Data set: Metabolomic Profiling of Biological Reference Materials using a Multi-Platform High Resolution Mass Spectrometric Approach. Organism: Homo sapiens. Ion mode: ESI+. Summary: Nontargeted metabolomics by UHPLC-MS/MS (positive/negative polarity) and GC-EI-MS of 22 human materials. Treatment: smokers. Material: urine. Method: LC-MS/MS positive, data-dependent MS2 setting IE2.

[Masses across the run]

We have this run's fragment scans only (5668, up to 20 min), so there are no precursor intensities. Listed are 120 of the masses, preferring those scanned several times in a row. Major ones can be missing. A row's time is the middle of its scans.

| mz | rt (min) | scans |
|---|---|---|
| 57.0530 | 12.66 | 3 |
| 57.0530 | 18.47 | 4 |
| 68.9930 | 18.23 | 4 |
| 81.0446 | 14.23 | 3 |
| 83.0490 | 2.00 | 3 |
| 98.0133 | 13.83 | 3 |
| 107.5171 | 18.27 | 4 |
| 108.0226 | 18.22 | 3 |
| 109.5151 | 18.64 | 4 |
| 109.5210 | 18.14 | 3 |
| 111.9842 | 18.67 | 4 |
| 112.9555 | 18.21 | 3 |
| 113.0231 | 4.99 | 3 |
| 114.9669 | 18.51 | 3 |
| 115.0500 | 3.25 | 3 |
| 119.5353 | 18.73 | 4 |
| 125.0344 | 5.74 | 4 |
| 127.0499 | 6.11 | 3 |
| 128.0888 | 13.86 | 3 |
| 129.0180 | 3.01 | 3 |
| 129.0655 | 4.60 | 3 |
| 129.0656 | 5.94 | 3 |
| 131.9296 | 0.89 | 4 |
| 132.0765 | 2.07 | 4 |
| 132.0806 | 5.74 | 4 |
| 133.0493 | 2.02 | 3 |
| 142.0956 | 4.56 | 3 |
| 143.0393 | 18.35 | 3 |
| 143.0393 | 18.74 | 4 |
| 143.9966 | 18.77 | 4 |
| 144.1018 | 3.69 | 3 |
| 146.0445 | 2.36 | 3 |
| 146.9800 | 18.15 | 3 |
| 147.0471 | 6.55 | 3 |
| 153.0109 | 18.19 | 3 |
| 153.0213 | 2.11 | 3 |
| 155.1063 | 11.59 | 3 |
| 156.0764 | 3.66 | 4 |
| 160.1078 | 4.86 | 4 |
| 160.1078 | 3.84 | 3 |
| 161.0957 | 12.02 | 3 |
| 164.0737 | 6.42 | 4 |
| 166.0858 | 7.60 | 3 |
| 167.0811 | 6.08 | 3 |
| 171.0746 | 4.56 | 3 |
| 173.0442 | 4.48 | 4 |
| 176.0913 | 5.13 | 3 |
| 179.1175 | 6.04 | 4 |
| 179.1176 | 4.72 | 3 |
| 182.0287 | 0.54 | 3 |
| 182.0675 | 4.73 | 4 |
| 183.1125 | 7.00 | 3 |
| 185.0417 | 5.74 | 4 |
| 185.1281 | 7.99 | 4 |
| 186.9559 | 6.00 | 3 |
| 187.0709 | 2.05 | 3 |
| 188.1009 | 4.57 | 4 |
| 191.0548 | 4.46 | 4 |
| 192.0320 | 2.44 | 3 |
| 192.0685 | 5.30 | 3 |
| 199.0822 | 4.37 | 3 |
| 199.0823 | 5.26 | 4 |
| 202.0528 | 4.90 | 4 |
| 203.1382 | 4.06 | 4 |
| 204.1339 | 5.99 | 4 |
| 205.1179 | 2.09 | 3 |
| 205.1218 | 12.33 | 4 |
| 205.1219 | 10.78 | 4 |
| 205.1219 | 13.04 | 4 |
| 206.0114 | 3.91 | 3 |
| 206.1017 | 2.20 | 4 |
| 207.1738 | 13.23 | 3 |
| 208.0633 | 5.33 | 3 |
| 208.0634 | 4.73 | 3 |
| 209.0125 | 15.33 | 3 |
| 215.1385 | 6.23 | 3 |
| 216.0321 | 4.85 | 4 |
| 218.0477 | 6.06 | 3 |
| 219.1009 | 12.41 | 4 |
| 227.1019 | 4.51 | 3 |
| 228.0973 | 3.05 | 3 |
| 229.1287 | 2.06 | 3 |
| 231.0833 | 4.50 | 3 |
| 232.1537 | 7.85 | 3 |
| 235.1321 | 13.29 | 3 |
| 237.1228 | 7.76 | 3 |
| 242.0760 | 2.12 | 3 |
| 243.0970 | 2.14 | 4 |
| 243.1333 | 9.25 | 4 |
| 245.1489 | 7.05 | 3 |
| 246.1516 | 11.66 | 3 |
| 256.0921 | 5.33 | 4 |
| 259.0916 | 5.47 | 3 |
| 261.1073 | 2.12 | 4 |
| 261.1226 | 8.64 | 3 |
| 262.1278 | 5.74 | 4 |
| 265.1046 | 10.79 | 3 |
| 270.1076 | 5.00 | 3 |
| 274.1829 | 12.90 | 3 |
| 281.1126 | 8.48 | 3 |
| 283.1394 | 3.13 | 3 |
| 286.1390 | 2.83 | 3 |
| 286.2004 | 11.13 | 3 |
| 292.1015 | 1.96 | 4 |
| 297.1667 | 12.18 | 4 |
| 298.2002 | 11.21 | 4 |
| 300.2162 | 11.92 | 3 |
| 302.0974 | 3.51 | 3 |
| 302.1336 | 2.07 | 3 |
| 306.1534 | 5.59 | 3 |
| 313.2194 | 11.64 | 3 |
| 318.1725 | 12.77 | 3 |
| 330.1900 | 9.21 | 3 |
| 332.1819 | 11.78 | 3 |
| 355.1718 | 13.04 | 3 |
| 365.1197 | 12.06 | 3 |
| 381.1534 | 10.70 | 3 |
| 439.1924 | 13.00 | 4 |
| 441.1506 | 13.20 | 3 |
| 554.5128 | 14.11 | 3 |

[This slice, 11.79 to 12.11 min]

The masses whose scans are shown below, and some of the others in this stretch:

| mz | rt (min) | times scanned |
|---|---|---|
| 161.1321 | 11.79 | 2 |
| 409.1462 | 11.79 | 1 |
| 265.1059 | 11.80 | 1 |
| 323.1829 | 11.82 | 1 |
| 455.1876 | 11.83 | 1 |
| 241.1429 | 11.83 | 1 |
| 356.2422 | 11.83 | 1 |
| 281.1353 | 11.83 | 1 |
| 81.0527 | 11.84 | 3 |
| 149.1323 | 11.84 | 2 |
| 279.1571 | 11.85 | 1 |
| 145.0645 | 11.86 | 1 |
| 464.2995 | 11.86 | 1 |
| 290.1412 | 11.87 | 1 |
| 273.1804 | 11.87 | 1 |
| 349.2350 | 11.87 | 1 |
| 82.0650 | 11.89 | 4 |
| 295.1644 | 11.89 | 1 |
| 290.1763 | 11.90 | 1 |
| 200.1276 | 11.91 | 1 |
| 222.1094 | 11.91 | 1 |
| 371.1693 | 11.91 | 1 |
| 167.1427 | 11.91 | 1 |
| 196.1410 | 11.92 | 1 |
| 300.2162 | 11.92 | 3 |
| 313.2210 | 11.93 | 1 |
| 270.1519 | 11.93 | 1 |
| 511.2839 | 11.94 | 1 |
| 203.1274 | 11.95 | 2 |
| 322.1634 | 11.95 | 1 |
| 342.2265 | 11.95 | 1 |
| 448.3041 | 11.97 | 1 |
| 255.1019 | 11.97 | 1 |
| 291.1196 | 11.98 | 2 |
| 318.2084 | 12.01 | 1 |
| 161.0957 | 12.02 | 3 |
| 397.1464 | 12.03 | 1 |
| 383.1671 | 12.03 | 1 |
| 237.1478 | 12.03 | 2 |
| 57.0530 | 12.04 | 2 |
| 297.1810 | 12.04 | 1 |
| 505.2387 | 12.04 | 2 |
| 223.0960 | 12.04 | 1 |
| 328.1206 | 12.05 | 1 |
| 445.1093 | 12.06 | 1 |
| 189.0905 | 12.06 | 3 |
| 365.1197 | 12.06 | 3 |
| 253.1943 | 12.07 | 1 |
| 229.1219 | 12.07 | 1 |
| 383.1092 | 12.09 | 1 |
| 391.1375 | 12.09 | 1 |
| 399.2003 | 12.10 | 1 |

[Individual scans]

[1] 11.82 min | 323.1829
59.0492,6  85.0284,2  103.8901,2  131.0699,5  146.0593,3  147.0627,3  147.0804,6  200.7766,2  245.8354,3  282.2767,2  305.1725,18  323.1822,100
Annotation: Neutral losses: H2O to 305.1725. Small ions: 131.0699 C6H11O3+, 85.0284 C4H5O2+, 59.0492 C3H7O+. Formula: undetermined. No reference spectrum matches.

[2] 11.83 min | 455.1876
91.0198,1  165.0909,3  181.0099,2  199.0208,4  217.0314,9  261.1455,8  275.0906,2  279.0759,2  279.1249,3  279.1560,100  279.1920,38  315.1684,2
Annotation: The ion is C20H32NaO10+. (p = 0.99).
Peak assignments:
  199.0208 = C6H8NaO6+
  217.0314 = C6H10NaO7+
  261.1455 = C14H22NaO3+
  279.1560 = C14H24NaO4+
  279.1920 = C15H28NaO3+

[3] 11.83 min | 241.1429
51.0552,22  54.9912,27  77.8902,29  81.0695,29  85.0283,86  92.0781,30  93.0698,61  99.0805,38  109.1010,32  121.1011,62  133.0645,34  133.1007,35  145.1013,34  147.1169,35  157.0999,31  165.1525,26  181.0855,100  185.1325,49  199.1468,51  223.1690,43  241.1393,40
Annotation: Best ion formula, uncertain: C13H21O4+. This scan alone may not settle the call. (p = 0.79).
Peak assignments:
  81.0695 = C6H9+
  85.0283 = C4H5O2+
  93.0698 = C7H9+
  99.0805 = C6H11O+
  109.1010 = C8H13+
  121.1011 = C9H13+
  133.1007 = C10H13+
  145.1013 = C11H13+
  147.1169 = C11H15+ (C2H6O4 lost)
  181.0855 = C10H13O3+ (C3H8O lost)

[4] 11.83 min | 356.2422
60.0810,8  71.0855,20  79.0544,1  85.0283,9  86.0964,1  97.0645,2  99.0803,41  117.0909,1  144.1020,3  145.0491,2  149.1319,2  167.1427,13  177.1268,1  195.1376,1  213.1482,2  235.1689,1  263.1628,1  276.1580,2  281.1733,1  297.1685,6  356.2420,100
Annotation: The ion is C19H34NO5+. (p = 0.98). Class: Fatty Acyls.
Peak assignments:
  60.0810 = C3H10N+
  71.0855 = C5H11+
  85.0283 = C4H5O2+
  97.0645 = C6H9O+
  99.0803 = C6H11O+
  144.1020 = C7H14NO2+
  145.0491 = C6H9O4+
  149.1319 = C11H17+
  167.1427 = C11H19O+
  213.1482 = C12H21O3+
  297.1685 = C16H25O5+ (C3H9N lost)
  356.2420 = precursor

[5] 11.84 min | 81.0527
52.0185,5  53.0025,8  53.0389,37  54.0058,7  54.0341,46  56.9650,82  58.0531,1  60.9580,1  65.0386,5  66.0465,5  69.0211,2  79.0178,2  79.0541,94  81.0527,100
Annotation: Formula: undetermined. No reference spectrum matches.

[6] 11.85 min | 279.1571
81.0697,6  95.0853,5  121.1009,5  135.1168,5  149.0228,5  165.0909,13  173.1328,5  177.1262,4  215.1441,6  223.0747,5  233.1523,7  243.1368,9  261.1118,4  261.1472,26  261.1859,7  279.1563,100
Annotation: Neutral losses: H2O to 261.1472, 2 H2O to 243.1368, CH2O2 to 233.1523. Candidate ion formulas, none certain: C10H24N4O3P+ 0.54. The first would be C10H23N4O3P as [M+H]+. Assuming C10H24N4O3P+: fragments: 95.0853 C7H11+, 81.0697 C6H9+. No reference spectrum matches.

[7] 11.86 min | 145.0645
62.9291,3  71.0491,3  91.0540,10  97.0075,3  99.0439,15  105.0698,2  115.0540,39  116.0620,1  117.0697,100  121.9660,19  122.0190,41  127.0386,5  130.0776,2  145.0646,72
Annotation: The ion is C10H9O+. (p = 1.00).
Peak assignments:
  91.0540 = C7H7+ (C3H2O lost)
  115.0540 = C9H7+ (CH2O lost)
  117.0697 = C9H9+ (CO lost)
  145.0646 = precursor

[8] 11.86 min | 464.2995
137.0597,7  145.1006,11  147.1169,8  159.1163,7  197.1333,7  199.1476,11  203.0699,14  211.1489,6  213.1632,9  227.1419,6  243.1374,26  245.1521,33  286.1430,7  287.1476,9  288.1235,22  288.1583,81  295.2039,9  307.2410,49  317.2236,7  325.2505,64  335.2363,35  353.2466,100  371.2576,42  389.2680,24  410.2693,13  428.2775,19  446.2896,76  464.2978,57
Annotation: Likely formula C26H41NO6 ([M+H]+, ion C26H42NO6+). (p = 0.92).
Chance of each structure for C26H41NO6 [M+H]+:
  0.19 CC(CCC(=O)NCC(=O)O)C1CCC2C3C(O)CC4CC(O)CCC4(C)C3CC(=O)C12C (in silico)
  0.81 something else
Peak assignments:
  137.0597 = C8H9O2+
  145.1006 = C11H13+
  147.1169 = C11H15+
  159.1163 = C12H15+
  199.1476 = C15H19+
  203.0699 = C12H11O3+
  213.1632 = C16H21+
  227.1419 = C16H19O+
  243.1374 = C16H19O2+
  287.1476 = C14H23O6+
  288.1583 = C17H22NO3+
  307.2410 = C23H31+
  335.2363 = C24H31O+
  353.2466 = C24H33O2+
  371.2576 = C24H35O3+ (C2H7NO3 lost)
  389.2680 = C24H37O4+ (C2H5NO2 lost)
  410.2693 = C26H36NO3+ (3 H2O lost)
  428.2775 = C26H38NO4+ (2 H2O lost)
  446.2896 = C26H40NO5+ (H2O lost)
  464.2978 = precursor

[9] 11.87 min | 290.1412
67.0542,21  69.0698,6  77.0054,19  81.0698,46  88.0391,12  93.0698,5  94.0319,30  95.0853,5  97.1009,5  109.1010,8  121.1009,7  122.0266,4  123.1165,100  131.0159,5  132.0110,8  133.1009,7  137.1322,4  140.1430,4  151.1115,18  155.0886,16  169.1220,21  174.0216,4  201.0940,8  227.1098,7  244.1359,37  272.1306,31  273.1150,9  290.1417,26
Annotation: Likely formula C13H23NO4S ([M+H]+, ion C13H24NO4S+). (p = 0.81). Class: Carboxylic acids and derivatives.
Peak assignments:
  67.0542 = C5H7+
  69.0698 = C5H9+
  77.0054 = C2H5OS+
  81.0698 = C6H9+
  88.0391 = C3H6NO2+
  93.0698 = C7H9+
  94.0319 = C2H8NOS+
  95.0853 = C7H11+
  97.1009 = C7H13+
  109.1010 = C8H13+
  121.1009 = C9H13+
  122.0266 = C3H8NO2S+
  123.1165 = C9H15+
  131.0159 = C5H7O2S+
  132.0110 = C4H6NO2S+
  133.1009 = C10H13+
  137.1322 = C10H17+
  151.1115 = C10H15O+
  155.0886 = C9H15S+
  169.1220 = C10H17O2+
  174.0216 = C6H8NO3S+
  201.0940 = C10H17O2S+ (C3H7NO2 lost)
  227.1098 = C12H19O2S+ (CH5NO2 lost)
  244.1359 = C12H22NO2S+ (CH2O2 lost)
  272.1306 = C13H22NO3S+ (H2O lost)
  273.1150 = C13H21O4S+ (NH3 lost)
  290.1417 = precursor

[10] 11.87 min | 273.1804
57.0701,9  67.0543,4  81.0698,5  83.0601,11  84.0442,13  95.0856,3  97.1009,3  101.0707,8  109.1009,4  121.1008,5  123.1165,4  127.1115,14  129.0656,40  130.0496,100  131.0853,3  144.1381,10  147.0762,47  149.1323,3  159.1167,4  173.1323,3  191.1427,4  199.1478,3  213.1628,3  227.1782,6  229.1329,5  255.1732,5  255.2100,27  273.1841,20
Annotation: Tentatively N-octanoylglutamine, CCCCCCCC(=O)NC(CCC(N)=O)C(=O)O (C13H24N2O4, [M+H]+). (p = 0.63).
Chance of each structure for C13H24N2O4 [M+H]+:
  0.63 N-octanoylglutamine, CCCCCCCC(=O)NC(CCC(N)=O)C(=O)O
  0.37 something else
Peak assignments:
  57.0701 = C4H9+
  81.0698 = C6H9+
  83.0601 = C4H7N2+
  84.0442 = C4H6NO+
  101.0707 = C4H9N2O+
  121.1008 = C9H13+
  123.1165 = C9H15+
  127.1115 = C8H15O+
  129.0656 = C5H9N2O2+
  130.0496 = C5H8NO3+
  144.1381 = C8H18NO+
  147.0762 = C5H11N2O3+

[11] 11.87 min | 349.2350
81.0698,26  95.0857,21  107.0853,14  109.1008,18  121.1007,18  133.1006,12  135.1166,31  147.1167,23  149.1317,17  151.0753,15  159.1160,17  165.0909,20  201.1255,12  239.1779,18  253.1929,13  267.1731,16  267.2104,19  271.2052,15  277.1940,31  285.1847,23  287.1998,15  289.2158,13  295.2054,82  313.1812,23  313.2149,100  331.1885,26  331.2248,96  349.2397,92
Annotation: Neutral losses: H2O to 331.2248, 2 H2O to 313.2149. Small ions: 159.1160 C12H15+, 149.1317 C11H17+, 147.1167 C11H15+, 135.1166 C10H15+, 133.1006 C10H13+, 121.1007 C9H13+, 109.1008 C8H13+, 107.0853 C8H11+, 95.0857 C7H11+, 81.0698 C6H9+. Formula: undetermined. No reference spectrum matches.

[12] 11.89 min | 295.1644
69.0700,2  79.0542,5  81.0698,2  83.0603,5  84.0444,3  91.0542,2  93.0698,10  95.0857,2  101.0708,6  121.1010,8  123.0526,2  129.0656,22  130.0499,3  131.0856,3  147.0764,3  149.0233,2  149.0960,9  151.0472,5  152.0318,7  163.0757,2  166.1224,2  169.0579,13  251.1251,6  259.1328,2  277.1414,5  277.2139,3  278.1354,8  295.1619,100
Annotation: Small ions: 166.1224 C10H16NO+, 149.0960 C10H13O+, 147.0764 C5H11N2O3+, 131.0856 C10H11+, 130.0499 C5H8NO3+, 129.0656 C5H9N2O2+, 121.1010 C9H13+, 101.0708 C4H9N2O+, 95.0857 C7H11+, 93.0698 C7H9+, 91.0542 C7H7+, 84.0444 C4H6NO+, 83.0603 C4H7N2+, 81.0698 C6H9+, 79.0542 C6H7+, 69.0700 C5H9+. Formula: undetermined. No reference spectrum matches.

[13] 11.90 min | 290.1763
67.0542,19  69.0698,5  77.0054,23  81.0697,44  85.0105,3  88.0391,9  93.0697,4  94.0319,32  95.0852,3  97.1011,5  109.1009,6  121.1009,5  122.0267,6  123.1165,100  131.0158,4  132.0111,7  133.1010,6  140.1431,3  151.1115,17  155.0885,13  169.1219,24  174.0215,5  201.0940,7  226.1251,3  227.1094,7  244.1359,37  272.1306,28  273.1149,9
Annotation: Small ions: 169.1219 C10H17O2+, 151.1115 C10H15O+, 133.1010 C10H13+, 123.1165 C9H15+, 109.1009 C8H13+, 97.1011 C7H13+, 88.0391 C3H6NO2+, 81.0697 C6H9+, 69.0698 C5H9+, 67.0542 C5H7+. Formula: undetermined. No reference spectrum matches.

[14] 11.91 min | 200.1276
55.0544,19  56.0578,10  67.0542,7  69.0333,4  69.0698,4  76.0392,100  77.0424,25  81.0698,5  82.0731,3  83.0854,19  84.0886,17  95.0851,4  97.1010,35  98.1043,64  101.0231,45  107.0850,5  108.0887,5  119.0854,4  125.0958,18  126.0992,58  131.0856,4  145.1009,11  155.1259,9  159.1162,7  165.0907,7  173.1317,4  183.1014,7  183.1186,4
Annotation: Likely formula C10H17NO3 ([M+H]+, ion C10H18NO3+). (p = 0.81).
Chance of each structure:
  0.08 2-(3-hydroxyoctanoylamino)acetic acid, CCCCCC(O)CC(=O)NCC(=O)O as [M+H-H2O]+ (in silico)
  0.07 2-[(2-cyclohexylacetyl)amino]acetic acid, O=C(O)CNC(=O)CC1CCCCC1 as [M+H]+
  0.85 something else
Peak assignments:
  55.0544 = C4H7+
  67.0542 = C5H7+
  69.0333 = C4H5O+
  76.0392 = C2H6NO2+
  81.0698 = C6H9+
  83.0854 = C6H11+
  95.0851 = C7H11+
  97.1010 = C7H13+
  101.0231 = C4H5O3+ (C6H13N lost)
  107.0850 = C8H11+ (C2H7NO3 lost)
  119.0854 = C9H11+
  125.0958 = C8H13O+ (C2H5NO2 lost)
  165.0907 = C10H13O2+ (H2O + NH3 lost)
  183.1014 = C10H15O3+ (NH3 lost)

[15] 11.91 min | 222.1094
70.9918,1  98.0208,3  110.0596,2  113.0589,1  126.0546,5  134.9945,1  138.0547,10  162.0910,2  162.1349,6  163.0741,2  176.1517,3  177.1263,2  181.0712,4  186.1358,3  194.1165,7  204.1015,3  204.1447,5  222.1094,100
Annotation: Comes out with scan 14, and the two masses fit one molecule, C10H17NO3, as [M+H]+ there and [M+Na]+ here. That would make the ion C10H17NNaO3+.

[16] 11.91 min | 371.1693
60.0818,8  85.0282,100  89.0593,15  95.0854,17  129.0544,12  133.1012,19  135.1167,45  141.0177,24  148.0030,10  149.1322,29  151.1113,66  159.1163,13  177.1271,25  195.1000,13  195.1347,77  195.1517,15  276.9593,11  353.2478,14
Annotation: Best ion formula, uncertain: C18H27O8+. (p = 0.79).
Peak assignments:
  85.0282 = C4H5O2+
  89.0593 = C4H9O2+
  95.0854 = C7H11+
  129.0544 = C6H9O3+
  133.1012 = C10H13+
  135.1167 = C10H15+
  141.0177 = C6H5O4+
  149.1322 = C11H17+
  151.1113 = C10H15O+
  159.1163 = C12H15+
  177.1271 = C12H17O+

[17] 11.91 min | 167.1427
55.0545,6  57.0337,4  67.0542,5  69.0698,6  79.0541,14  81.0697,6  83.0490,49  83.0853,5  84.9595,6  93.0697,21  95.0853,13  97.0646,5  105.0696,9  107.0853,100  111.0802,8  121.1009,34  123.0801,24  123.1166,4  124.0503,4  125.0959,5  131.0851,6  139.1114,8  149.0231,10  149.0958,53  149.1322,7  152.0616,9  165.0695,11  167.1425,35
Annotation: The ion is C11H19O+. (p = 1.00).
Peak assignments:
  55.0545 = C4H7+
  57.0337 = C3H5O+
  67.0542 = C5H7+
  69.0698 = C5H9+ (C6H10O lost)
  79.0541 = C6H7+ (C5H12O lost)
  81.0697 = C6H9+ (C5H10O lost)
  83.0490 = C5H7O+ (C6H12 lost)
  83.0853 = C6H11+ (C5H8O lost)
  93.0697 = C7H9+ (C4H10O lost)
  95.0853 = C7H11+ (C4H8O lost)
  97.0646 = C6H9O+ (C5H10 lost)
  105.0696 = C8H9+
  107.0853 = C8H11+ (C3H8O lost)
  111.0802 = C7H11O+ (C4H8 lost)
  121.1009 = C9H13+ (C2H6O lost)
  123.0801 = C8H11O+ (C3H8 lost)
  125.0959 = C8H13O+ (C3H6 lost)
  139.1114 = C9H15O+ (C2H4 lost)
  149.1322 = C11H17+ (H2O lost)
  167.1425 = precursor

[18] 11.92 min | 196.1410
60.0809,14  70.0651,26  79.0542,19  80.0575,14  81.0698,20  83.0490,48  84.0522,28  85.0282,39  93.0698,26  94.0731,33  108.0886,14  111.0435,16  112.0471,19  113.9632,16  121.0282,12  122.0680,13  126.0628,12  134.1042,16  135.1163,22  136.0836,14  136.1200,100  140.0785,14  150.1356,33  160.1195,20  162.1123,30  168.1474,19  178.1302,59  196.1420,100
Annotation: Neutral losses: H2O to 178.1302, 2 H2O to 160.1195, CH2O2 to 150.1356, C2H4O2 to 136.1200. Small ions: 70.0651 C4H8N+, 60.0809 C3H10N+. Possible markers: 70.0651 (proline immonium). Formula: undetermined. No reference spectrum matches.

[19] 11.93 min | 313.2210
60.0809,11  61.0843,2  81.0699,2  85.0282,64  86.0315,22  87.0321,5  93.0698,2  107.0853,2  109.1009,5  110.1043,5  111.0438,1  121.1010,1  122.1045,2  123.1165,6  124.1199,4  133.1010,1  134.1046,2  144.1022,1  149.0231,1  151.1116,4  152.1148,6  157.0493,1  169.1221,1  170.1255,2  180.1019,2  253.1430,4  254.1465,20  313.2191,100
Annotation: Small ions: 151.1116 C10H15O+, 123.1165 C9H15+, 109.1009 C8H13+, 85.0282 C4H5O2+, 60.0809 C3H10N+. Possible markers: 85.0282 (the acylcarnitine marker). Formula: undetermined. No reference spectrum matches.

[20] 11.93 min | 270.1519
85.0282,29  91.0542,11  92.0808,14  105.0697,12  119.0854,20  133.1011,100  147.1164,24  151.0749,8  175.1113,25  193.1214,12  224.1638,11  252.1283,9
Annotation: Candidate ion formulas, none certain: C14H24NO2S+ 0.90. The first would be C14H23NO2S as [M+H]+. Assuming C14H24NO2S+: assigned ions: 224.1638 C13H22NO2+, 193.1214 C12H17O2+, 175.1113 C12H15O+, 151.0749 C9H11O2+, 147.1164 C11H15+, 133.1011 C10H13+, 119.0854 C9H11+, 105.0697 C8H9+, 91.0542 C7H7+, 85.0282 C4H5O2+. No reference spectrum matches.

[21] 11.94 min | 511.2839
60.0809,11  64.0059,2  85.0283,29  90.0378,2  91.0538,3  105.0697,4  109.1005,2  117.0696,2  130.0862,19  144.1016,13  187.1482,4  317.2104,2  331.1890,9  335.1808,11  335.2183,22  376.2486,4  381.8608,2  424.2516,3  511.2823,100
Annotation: Small ions: 144.1016 C7H14NO2+, 130.0862 C6H12NO2+, 117.0696 C9H9+, 109.1005 C8H13+, 105.0697 C8H9+, 91.0538 C7H7+, 85.0283 C4H5O2+, 60.0809 C3H10N+. Possible markers: 85.0283 (the acylcarnitine marker). Candidate ion formulas, none certain: C22H43N2O11+ 0.12. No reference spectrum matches.

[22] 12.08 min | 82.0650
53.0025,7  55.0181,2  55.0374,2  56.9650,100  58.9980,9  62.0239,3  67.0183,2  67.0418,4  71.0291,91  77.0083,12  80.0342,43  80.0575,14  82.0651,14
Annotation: The ion is C5H8N+. This ion alone may not settle the call. Much of the strong signal is not assigned to this ion.

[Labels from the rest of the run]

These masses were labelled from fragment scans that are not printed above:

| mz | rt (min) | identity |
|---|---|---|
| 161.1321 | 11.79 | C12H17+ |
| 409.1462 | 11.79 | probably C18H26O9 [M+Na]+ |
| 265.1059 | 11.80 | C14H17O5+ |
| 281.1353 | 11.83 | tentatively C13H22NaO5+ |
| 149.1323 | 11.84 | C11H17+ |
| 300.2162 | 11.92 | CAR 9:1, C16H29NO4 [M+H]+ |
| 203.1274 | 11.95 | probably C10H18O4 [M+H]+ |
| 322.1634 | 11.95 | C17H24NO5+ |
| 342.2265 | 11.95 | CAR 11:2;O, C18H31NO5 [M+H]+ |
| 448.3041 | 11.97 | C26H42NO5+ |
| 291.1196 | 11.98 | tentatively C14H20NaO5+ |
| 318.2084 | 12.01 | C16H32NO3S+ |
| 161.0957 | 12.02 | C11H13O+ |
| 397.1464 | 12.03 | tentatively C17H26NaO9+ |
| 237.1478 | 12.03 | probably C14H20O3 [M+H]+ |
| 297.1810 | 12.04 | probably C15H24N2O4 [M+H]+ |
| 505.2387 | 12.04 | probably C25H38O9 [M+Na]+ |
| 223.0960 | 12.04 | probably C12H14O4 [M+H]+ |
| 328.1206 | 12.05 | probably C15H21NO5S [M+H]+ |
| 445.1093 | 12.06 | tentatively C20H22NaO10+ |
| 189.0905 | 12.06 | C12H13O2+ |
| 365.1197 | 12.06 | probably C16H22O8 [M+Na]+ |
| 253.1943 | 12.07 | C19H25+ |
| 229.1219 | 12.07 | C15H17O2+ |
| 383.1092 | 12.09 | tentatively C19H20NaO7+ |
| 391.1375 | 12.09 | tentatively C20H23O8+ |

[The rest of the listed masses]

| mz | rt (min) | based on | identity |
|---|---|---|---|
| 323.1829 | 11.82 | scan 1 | not assigned |
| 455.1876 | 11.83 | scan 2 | C20H32NaO10+ |
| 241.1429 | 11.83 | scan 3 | tentatively C13H21O4+ |
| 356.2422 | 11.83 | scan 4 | C19H34NO5+ |
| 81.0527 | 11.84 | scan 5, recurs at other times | not assigned (perhaps background, or a peak's tail) |
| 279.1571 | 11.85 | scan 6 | not assigned |
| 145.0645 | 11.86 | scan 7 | C10H9O+ |
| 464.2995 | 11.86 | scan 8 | probably C26H41NO6 [M+H]+ |
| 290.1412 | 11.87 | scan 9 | probably C13H23NO4S [M+H]+ |
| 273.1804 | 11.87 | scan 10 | tentatively N-octanoylglutamine, C13H24N2O4 [M+H]+ |
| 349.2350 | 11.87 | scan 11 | not assigned |
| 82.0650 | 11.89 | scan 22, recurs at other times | probably C5H8N+ (the spectrum may be mixed) (perhaps background, or a peak's tail) |
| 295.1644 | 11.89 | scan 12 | not assigned |
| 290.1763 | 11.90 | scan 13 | not assigned |
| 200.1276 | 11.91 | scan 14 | probably C10H17NO3 [M+H]+ |
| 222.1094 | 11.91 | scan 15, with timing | probably [M+Na]+ of the molecule that gives 200.1276 (C10H17NO3) |
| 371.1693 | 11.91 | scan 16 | tentatively C18H27O8+ |
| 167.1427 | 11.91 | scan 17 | C11H19O+ |
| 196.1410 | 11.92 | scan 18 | not assigned |
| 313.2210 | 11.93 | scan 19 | not assigned |
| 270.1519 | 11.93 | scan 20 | not assigned |
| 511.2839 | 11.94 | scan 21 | not assigned |
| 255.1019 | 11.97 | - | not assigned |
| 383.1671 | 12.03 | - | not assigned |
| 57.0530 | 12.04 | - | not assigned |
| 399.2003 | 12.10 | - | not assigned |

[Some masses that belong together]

- At 11.91 min, 2 masses probably come from one molecule, C10H17NO3: 200.1276 [M+H]+ and 222.1094 [M+Na]+.